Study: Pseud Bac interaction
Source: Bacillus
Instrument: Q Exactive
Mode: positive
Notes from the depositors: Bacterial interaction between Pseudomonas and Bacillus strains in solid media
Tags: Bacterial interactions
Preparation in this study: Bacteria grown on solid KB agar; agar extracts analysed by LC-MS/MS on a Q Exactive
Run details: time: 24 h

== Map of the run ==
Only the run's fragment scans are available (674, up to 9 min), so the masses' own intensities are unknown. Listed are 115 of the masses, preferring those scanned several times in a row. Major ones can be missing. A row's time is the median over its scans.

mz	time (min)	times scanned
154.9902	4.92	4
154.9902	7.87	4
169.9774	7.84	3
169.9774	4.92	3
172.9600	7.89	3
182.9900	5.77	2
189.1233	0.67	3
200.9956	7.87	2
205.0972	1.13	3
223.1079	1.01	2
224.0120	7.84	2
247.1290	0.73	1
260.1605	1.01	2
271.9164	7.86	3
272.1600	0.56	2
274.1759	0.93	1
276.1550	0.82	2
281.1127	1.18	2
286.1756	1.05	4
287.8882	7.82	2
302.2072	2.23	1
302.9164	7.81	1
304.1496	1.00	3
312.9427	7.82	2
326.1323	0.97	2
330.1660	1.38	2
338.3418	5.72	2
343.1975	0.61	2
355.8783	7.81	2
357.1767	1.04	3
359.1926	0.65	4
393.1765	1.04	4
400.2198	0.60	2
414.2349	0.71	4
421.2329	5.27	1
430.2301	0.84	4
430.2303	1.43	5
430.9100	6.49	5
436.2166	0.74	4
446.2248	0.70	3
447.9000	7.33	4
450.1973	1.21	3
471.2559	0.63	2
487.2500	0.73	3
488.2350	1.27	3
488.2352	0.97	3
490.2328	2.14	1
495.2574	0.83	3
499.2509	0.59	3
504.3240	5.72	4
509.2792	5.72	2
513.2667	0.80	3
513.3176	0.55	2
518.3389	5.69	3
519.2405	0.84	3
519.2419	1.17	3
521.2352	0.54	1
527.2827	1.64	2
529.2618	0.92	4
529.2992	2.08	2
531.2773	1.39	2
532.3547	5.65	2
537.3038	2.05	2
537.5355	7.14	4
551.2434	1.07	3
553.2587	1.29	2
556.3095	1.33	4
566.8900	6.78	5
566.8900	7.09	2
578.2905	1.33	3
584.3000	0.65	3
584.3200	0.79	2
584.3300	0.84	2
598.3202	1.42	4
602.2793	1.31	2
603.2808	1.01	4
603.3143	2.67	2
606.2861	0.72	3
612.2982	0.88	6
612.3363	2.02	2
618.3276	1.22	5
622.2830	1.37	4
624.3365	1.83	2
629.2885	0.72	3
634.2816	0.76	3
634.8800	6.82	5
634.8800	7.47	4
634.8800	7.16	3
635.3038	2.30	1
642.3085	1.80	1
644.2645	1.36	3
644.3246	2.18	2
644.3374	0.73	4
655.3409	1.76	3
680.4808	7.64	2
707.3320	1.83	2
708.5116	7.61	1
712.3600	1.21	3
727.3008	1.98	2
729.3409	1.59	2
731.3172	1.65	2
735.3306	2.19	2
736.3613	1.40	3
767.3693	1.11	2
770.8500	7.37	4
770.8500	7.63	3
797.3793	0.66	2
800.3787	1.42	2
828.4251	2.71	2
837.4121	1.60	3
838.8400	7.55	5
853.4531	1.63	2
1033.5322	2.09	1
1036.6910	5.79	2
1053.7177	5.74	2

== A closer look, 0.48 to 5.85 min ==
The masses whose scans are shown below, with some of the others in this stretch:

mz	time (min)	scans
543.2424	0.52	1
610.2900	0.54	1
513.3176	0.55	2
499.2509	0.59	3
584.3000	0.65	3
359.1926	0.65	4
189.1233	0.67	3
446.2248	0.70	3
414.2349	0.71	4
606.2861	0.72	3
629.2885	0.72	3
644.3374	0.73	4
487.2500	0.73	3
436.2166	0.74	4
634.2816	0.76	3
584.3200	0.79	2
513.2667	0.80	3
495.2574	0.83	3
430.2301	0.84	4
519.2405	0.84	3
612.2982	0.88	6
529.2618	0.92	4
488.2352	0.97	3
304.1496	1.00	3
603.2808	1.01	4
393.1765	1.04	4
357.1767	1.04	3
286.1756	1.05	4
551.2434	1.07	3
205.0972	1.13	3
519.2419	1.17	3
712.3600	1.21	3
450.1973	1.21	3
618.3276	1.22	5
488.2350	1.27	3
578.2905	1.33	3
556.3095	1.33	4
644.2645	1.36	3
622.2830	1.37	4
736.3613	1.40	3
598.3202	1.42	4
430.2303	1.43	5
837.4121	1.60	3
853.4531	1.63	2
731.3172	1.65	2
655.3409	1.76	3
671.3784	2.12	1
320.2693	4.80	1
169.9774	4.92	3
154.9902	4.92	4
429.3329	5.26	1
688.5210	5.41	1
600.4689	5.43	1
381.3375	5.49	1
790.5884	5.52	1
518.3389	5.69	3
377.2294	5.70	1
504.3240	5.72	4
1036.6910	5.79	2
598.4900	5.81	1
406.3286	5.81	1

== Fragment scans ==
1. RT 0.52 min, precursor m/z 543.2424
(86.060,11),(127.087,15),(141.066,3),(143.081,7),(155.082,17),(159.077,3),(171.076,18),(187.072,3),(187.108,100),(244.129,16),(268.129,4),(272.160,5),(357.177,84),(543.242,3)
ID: Ion C22H35N6O10+, likely [M+H]+ of C22H34N6O10; structure open. Estimated probability 0.94.
Peaks: 86.060 C4H8NO+; 127.087 C6H11N2O+; 143.081 C6H11N2O2+; 155.082 C7H11N2O2+; 171.076 C7H11N2O3+; 187.108 C8H15N2O3+; 244.129 C10H18N3O4+; 272.160 C12H22N3O4+; 543.242 C22H35N6O10+ precursor

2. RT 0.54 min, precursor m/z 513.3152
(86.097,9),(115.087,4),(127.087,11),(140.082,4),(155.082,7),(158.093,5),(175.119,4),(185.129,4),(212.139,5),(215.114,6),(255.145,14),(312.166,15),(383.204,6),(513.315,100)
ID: Ion C22H41N8O6+, likely [M+H]+ of C22H40N8O6; structure open. Estimated probability 0.99.
Peaks: 86.097 C5H12N+; 115.087 C5H11N2O+; 127.087 C6H11N2O+; 140.082 C6H10N3O+; 155.082 C7H11N2O2+; 158.093 C6H12N3O2+; 175.119 C6H15N4O2+; 185.129 C9H17N2O2+; 212.139 C10H18N3O2+; 215.114 C8H15N4O3+; 255.145 C11H19N4O3+; 312.166 C13H22N5O4+; 383.204 C16H27N6O5+; 513.315 C22H41N8O6+ precursor

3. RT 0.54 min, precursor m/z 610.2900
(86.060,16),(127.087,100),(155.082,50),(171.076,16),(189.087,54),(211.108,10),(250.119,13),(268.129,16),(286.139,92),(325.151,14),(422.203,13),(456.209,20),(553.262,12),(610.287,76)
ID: Fragments with one fitting formula: 171.076 C7H11N2O3+, 155.082 C7H11N2O2+, 127.087 C6H11N2O+, 86.060 C4H8NO+.

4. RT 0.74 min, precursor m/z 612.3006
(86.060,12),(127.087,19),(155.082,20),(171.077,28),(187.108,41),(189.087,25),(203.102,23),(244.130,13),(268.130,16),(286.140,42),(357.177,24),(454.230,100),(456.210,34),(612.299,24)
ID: Ion C26H42N7O10+, likely [M+H]+ of C26H41N7O10; structure open. This scan alone may not settle the call. Estimated probability 0.72.
Peaks: 86.060 C4H8NO+; 127.087 C6H11N2O+; 155.082 C7H11N2O2+; 171.077 C7H11N2O3+; 187.108 C8H15N2O3+; 189.087 C7H13N2O4+; 203.102 C8H15N2O4+; 286.140 C12H20N3O5+; 357.177 C15H25N4O6+; 454.230 C20H32N5O7+; 456.210 C19H30N5O8+; 612.299 C26H42N7O10+ precursor

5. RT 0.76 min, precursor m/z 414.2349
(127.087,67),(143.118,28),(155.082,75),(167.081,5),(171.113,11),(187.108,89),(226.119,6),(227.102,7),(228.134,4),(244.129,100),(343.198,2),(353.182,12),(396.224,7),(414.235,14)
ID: Likely CC(N)C(=O)NC(C(=O)NCC(=O)N1CCCC1C(=O)NC(C)C(=O)O)C(C)C or a close isomer (C18H31N5O6, [M+H]+). Estimated probability 0.73.
Peaks: 127.087 C6H11N2O+; 143.118 C7H15N2O+; 155.082 C7H11N2O2+; 167.081 C8H11N2O2+; 171.113 C8H15N2O2+; 187.108 C8H15N2O3+; 226.119 C10H16N3O3+; 227.102 C10H15N2O4+; 228.134 C10H18N3O3+; 244.129 C10H18N3O4+; 353.182 C16H25N4O5+ (C2H7NO lost); 396.224 C18H30N5O5+ (H2O lost); 414.235 C18H32N5O6+ precursor

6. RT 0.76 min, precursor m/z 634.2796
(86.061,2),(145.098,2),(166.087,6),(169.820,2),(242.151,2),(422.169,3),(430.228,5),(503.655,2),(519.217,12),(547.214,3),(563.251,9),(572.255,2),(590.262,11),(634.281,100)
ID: Ion formula probably C26H41N7NaO10+. Another ion of the same compound would help confirm this. Estimated probability 0.53.
Peaks: 86.061 C4H8NO+; 145.098 C6H13N2O2+; 166.087 C9H12NO2+; 242.151 C14H21NNaO+; 519.217 C21H32N6NaO8+; 572.255 C25H37N6NaO8+•; 634.281 C26H41N7NaO10+ precursor

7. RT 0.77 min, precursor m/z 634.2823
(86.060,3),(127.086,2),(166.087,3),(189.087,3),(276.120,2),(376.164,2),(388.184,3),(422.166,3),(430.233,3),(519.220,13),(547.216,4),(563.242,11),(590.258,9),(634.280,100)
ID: Ion formula probably C26H41N7NaO10+. Another ion of the same compound would help confirm this. Estimated probability 0.55.
Peaks: 86.060 C4H8NO+; 127.086 C6H11N2O+; 166.087 C9H12NO2+; 376.164 C20H23N3NaO3+; 547.216 C24H31N6O9+; 563.242 C23H36N6NaO9+ (C3H5NO lost); 634.280 C26H41N7NaO10+ precursor

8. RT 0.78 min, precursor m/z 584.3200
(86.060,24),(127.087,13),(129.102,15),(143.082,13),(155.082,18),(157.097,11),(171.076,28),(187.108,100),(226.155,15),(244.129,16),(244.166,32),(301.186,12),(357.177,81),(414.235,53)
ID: Fragments with one fitting formula: 171.076 C7H11N2O3+, 157.097 C7H13N2O2+, 155.082 C7H11N2O2+, 143.082 C6H11N2O2+, 129.102 C6H13N2O+, 127.087 C6H11N2O+, 86.060 C4H8NO+.

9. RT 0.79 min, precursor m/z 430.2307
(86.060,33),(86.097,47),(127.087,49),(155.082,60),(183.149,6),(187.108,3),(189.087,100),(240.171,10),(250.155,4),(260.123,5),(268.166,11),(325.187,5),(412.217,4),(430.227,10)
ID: Ion C18H32N5O7+, likely [M+H]+ of C18H31N5O7; structure open. Estimated probability 0.76. Class: Polypeptides.
Structure candidates for C18H31N5O7 [M+H]+, most likely first: CC(C)CC(NC(=O)C1CCCN1C(=O)CN)C(=O)NCC(=O)NC(CO)C(=O)O 0.07; CCC(C)C(NC(=O)C1CCCN1C(=O)CN)C(=O)NCC(=O)NC(CO)C(=O)O 0.04; other 0.89
Peaks: 86.060 C4H8NO+; 86.097 C5H12N+; 127.087 C6H11N2O+; 155.082 C7H11N2O2+; 183.149 C10H19N2O+; 189.087 C7H13N2O4+; 240.171 C12H22N3O2+; 250.155 C13H20N3O2+; 268.166 C13H22N3O3+; 325.187 C15H25N4O4+; 430.227 C18H32N5O7+ precursor

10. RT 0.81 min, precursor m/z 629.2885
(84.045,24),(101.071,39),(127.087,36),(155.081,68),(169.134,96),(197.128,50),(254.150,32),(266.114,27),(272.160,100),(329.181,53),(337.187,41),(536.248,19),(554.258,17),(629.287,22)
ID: Ion C25H41N8O11+, likely [M+H]+ of C25H40N8O11; structure open. Estimated probability 0.82.
Structure candidates for C25H40N8O11 [M+H]+, most likely first: CC(C)C(NC(=O)C1CCCN1C(=O)CNC(=O)C(CCC(N)=O)NC(=O)C(CC(=O)O)NC(=O)CN)C(=O)NCC(=O)O (in silico) 0.17; other 0.83
Peaks: 84.045 C4H6NO+; 101.071 C4H9N2O+; 127.087 C6H11N2O+; 155.081 C7H11N2O2+; 169.134 C9H17N2O+; 197.128 C10H17N2O2+; 254.150 C12H20N3O3+; 272.160 C12H22N3O4+; 536.248 C23H34N7O8+ (C2H7NO3 lost); 554.258 C23H36N7O9+ (C2H5NO2 lost); 629.287 C25H41N8O11+ precursor

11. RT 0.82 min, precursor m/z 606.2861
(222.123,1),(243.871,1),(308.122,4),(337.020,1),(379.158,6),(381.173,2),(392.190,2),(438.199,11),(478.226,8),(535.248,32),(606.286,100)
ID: Ion formula probably C25H41N7NaO9+. Estimated probability 0.60.
Peaks: 222.123 C11H16N3O2+; 535.248 C22H36N6NaO8+ (C3H5NO lost); 606.286 C25H41N7NaO9+ precursor

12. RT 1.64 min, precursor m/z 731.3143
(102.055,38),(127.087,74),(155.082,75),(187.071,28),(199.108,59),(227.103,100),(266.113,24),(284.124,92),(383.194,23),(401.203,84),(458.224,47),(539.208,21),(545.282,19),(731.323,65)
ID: Fragments with one fitting formula: 155.082 C7H11N2O2+, 127.087 C6H11N2O+, 102.055 C4H8NO2+.

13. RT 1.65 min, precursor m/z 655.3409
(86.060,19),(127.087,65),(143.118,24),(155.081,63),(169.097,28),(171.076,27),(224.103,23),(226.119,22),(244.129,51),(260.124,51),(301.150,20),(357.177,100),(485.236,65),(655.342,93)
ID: Ion C28H47N8O10+, likely [M+H]+ of C28H46N8O10; structure open. Estimated probability 0.93.
Peaks: 86.060 C4H8NO+; 127.087 C6H11N2O+; 143.118 C7H15N2O+; 155.081 C7H11N2O2+; 169.097 C8H13N2O2+; 171.076 C7H11N2O3+; 224.103 C10H14N3O3+; 226.119 C10H16N3O3+; 244.129 C10H18N3O4+; 260.124 C10H18N3O5+; 655.342 C28H47N8O10+ precursor

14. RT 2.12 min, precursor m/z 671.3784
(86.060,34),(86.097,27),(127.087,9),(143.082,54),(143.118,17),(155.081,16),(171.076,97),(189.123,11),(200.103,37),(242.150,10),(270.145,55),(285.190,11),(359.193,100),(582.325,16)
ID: Fragments with one fitting formula: 171.076 C7H11N2O3+, 143.118 C7H15N2O+, 143.082 C6H11N2O2+, 127.087 C6H11N2O+, 86.097 C5H12N+, 86.060 C4H8NO+. Often a marker: 86.097 (leucine or isoleucine immonium); isomers are possible.

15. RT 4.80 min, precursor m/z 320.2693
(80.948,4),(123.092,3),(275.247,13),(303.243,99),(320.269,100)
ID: Composition C19H34N3O+; not identified further. Estimated probability 0.99.
Peaks: 275.247 C18H31N2+ (CH3NO lost); 303.243 C19H31N2O+ (NH3 lost); 320.269 C19H34N3O+ precursor

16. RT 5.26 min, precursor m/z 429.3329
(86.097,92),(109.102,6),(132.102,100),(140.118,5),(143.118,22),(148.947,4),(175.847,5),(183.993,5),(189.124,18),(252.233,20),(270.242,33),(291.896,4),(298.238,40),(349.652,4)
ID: Ion C23H45N2O5+, likely [M+H]+ of C23H44N2O5; structure open. Estimated probability 0.99. Class: Carboxylic acids and derivatives.
Peaks: 86.097 C5H12N+; 109.102 C8H13+; 132.102 C6H14NO2+; 143.118 C7H15N2O+; 189.124 C8H17N2O3+; 252.233 C16H30NO+; 298.238 C17H32NO3+

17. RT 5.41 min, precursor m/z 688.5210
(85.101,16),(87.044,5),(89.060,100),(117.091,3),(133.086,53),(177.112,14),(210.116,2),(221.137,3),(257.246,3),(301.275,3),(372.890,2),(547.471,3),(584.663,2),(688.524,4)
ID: Ion C34H74NO12+, likely [M+NH4]+ of C34H70O12; structure open. Estimated probability 0.98.
Structure candidates for C34H70O12 [M+NH4]+, most likely first: CCCCCCCCCCCCOCCOCCOCCOCCOCCOCCOCCOCCOCCOCCOCCO 0.46; CCCCCCCCCCOCC(C)OCC(C)OCCOCCOCCOCCOCCOCCOCCOCCOCCO (in silico) 0.06; other 0.48
Peaks: 85.101 C6H13+; 87.044 C4H7O2+; 89.060 C4H9O2+; 133.086 C6H13O3+; 177.112 C8H17O4+; 688.524 C34H74NO12+ precursor

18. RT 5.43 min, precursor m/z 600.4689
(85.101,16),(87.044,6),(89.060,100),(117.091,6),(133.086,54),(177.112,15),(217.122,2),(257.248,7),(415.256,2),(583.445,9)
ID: [M+NH4]+ of C30H62O10. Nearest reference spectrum Polidocanol, CCCCCCCCCCCCOCCOCCOCCOCCOCCOCCOCCOCCOCCO; the fit is partial, so an isomer is as likely. Chain isomers are possible.
Peaks: 85.101 C6H13+; 89.060 C4H9O2+; 117.091 C6H13O2+; 133.086 C6H13O3+; 177.112 C8H17O4+; 257.248 C16H33O2+

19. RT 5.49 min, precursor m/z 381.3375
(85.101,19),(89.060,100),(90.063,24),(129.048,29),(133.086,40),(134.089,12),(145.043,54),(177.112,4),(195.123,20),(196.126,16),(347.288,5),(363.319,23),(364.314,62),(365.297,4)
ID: Fragments with one fitting formula: 133.086 C6H13O3+, 89.060 C4H9O2+, 85.101 C6H13+. Often a marker: 133.086 (polyethylene glycol unit), 89.060 (polyethylene glycol unit); isomers are possible.

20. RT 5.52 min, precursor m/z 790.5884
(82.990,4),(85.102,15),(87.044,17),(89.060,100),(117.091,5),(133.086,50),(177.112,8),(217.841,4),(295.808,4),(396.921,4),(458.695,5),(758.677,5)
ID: Ion C39H84NO14+, likely [M+NH4]+ of C39H80O14; structure open. Estimated probability 0.82.
Structure candidates for C39H80O14 [M+NH4]+, most likely first: CCCCCCCCCCCCCOCCOCCOCCOCCOCCOCCOCCOCCOCCOCCOCCOCCOCCO 0.45; CC(C)CCCCCCCCCCOCCOCCOCCOCCOCCOCCOCCOCCOCCOCCOCCOCCOCCO 0.05; other 0.50
Peaks: 85.102 C6H13+; 87.044 C4H7O2+; 89.060 C4H9O2+; 117.091 C6H13O2+; 133.086 C6H13O3+; 177.112 C8H17O4+

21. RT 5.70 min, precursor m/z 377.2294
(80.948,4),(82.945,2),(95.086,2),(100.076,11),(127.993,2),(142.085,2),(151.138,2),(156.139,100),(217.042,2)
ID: Fragments with one fitting formula: 156.139 C9H18NO+, 100.076 C5H10NO+.

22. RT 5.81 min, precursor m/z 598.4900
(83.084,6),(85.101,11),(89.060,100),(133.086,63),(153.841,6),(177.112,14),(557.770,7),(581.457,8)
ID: [M+NH4]+ of C31H64O9; a weak lead is CCCCCCCCCCCCCCCOCCOCCOCCOCCOCCOCCOCCOCCO or something close to it. Estimated probability 0.66.
Peaks: 85.101 C6H13+

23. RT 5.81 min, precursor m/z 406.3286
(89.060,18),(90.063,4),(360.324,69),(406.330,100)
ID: Ion C23H45NNaO3+, likely [M+Na]+ of C23H45NO3; structure open. Another ion of the same compound would help confirm this. Estimated probability 0.85.
Peaks: 360.324 C22H43NNaO+ (CH2O2 lost); 406.330 C23H45NNaO3+ precursor

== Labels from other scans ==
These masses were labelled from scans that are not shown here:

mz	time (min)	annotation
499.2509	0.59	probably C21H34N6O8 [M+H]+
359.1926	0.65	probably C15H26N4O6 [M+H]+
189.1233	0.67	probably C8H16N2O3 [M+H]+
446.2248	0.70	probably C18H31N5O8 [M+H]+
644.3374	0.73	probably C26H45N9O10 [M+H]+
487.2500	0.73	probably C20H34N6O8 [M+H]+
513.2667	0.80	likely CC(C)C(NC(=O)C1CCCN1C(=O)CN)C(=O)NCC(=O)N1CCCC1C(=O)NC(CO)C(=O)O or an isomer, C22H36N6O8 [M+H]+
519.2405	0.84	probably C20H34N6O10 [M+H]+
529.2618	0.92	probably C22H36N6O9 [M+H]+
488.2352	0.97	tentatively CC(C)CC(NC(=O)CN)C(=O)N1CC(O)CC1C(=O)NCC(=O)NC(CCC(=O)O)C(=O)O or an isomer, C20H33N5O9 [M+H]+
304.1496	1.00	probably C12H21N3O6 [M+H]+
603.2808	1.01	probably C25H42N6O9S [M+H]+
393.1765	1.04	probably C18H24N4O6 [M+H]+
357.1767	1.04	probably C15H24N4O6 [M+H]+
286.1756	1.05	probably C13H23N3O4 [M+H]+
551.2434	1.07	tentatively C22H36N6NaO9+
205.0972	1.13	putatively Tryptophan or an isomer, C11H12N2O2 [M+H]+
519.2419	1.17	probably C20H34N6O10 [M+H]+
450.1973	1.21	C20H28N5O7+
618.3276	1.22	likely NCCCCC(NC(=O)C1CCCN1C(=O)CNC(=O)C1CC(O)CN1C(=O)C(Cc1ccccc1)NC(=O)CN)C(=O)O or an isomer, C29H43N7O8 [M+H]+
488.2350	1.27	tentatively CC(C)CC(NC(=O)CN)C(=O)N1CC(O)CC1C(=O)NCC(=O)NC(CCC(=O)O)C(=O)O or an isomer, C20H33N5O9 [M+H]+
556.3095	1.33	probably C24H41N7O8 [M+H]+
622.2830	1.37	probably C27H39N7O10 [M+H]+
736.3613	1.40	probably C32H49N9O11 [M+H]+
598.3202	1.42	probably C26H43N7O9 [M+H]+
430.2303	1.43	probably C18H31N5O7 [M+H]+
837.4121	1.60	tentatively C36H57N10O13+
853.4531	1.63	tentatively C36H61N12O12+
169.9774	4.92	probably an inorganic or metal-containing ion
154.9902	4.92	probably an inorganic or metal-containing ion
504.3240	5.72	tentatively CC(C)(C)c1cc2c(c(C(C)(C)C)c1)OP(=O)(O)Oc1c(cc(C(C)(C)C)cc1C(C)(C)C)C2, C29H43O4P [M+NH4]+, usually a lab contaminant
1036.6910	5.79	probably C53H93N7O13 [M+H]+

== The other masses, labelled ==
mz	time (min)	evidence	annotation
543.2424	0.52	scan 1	probably C22H34N6O10 [M+H]+
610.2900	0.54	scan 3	unknown
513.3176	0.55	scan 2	probably C22H40N8O6 [M+H]+
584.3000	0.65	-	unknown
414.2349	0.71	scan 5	likely CC(N)C(=O)NC(C(=O)NCC(=O)N1CCCC1C(=O)NC(C)C(=O)O)C(C)C or an isomer, C18H31N5O6 [M+H]+
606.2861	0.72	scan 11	tentatively C25H41N7NaO9+
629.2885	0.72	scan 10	probably C25H40N8O11 [M+H]+
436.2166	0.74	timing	probably [M+Na]+ of the molecule that gives 414.2349 (C18H31N5O6)
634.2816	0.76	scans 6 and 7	tentatively C26H41N7NaO10+
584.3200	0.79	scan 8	unknown
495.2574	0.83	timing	probably [M+H-H2O]+ of the molecule that gives 513.2667 (C22H36N6O8)
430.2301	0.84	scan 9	probably C18H31N5O7 [M+H]+
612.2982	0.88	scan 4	probably C26H41N7O10 [M+H]+
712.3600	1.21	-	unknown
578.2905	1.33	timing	probably [M+Na]+ of the molecule that gives 556.3095 (C24H41N7O8)
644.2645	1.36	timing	probably [M+Na]+ of the molecule that gives 622.2830 (C27H39N7O10)
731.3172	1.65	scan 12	unknown
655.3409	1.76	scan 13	probably C28H46N8O10 [M+H]+
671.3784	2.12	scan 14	unknown
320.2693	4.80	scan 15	C19H34N3O+
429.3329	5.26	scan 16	probably C23H44N2O5 [M+H]+
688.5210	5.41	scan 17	probably C34H70O12 [M+NH4]+, in a PEG-type series, so probably a contaminant
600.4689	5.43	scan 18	tentatively Polidocanol or an isomer, C30H62O10 [M+NH4]+, usually a lab contaminant
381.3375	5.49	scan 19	unknown
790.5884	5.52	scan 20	probably C39H80O14 [M+NH4]+
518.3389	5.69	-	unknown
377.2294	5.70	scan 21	unknown
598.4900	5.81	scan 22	tentatively CCCCCCCCCCCCCCCOCCOCCOCCOCCOCCOCCOCCOCCO or an isomer, C31H64O9 [M+NH4]+, usually a lab contaminant
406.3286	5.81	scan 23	probably C23H45NO3 [M+Na]+

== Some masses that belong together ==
- At 0.71 min, 2 masses probably come from one molecule, likely CC(N)C(=O)NC(C(=O)NCC(=O)N1CCCC1C(=O)NC(C)C(=O)O)C(C)C or an isomer (C18H31N5O6): 414.2349 [M+H]+ and 436.2166 [M+Na]+.
- At 0.80 min, 2 masses probably come from one molecule, likely CC(C)C(NC(=O)C1CCCN1C(=O)CN)C(=O)NCC(=O)N1CCCC1C(=O)NC(CO)C(=O)O or an isomer (C22H36N6O8): 513.2667 [M+H]+ and 495.2574 [M+H-H2O]+.
- At 1.33 min, 2 masses probably come from one molecule, C24H41N7O8: 556.3095 [M+H]+ and 578.2905 [M+Na]+.
- At 1.37 min, 2 masses probably come from one molecule, C27H39N7O10: 622.2830 [M+H]+ and 644.2645 [M+Na]+.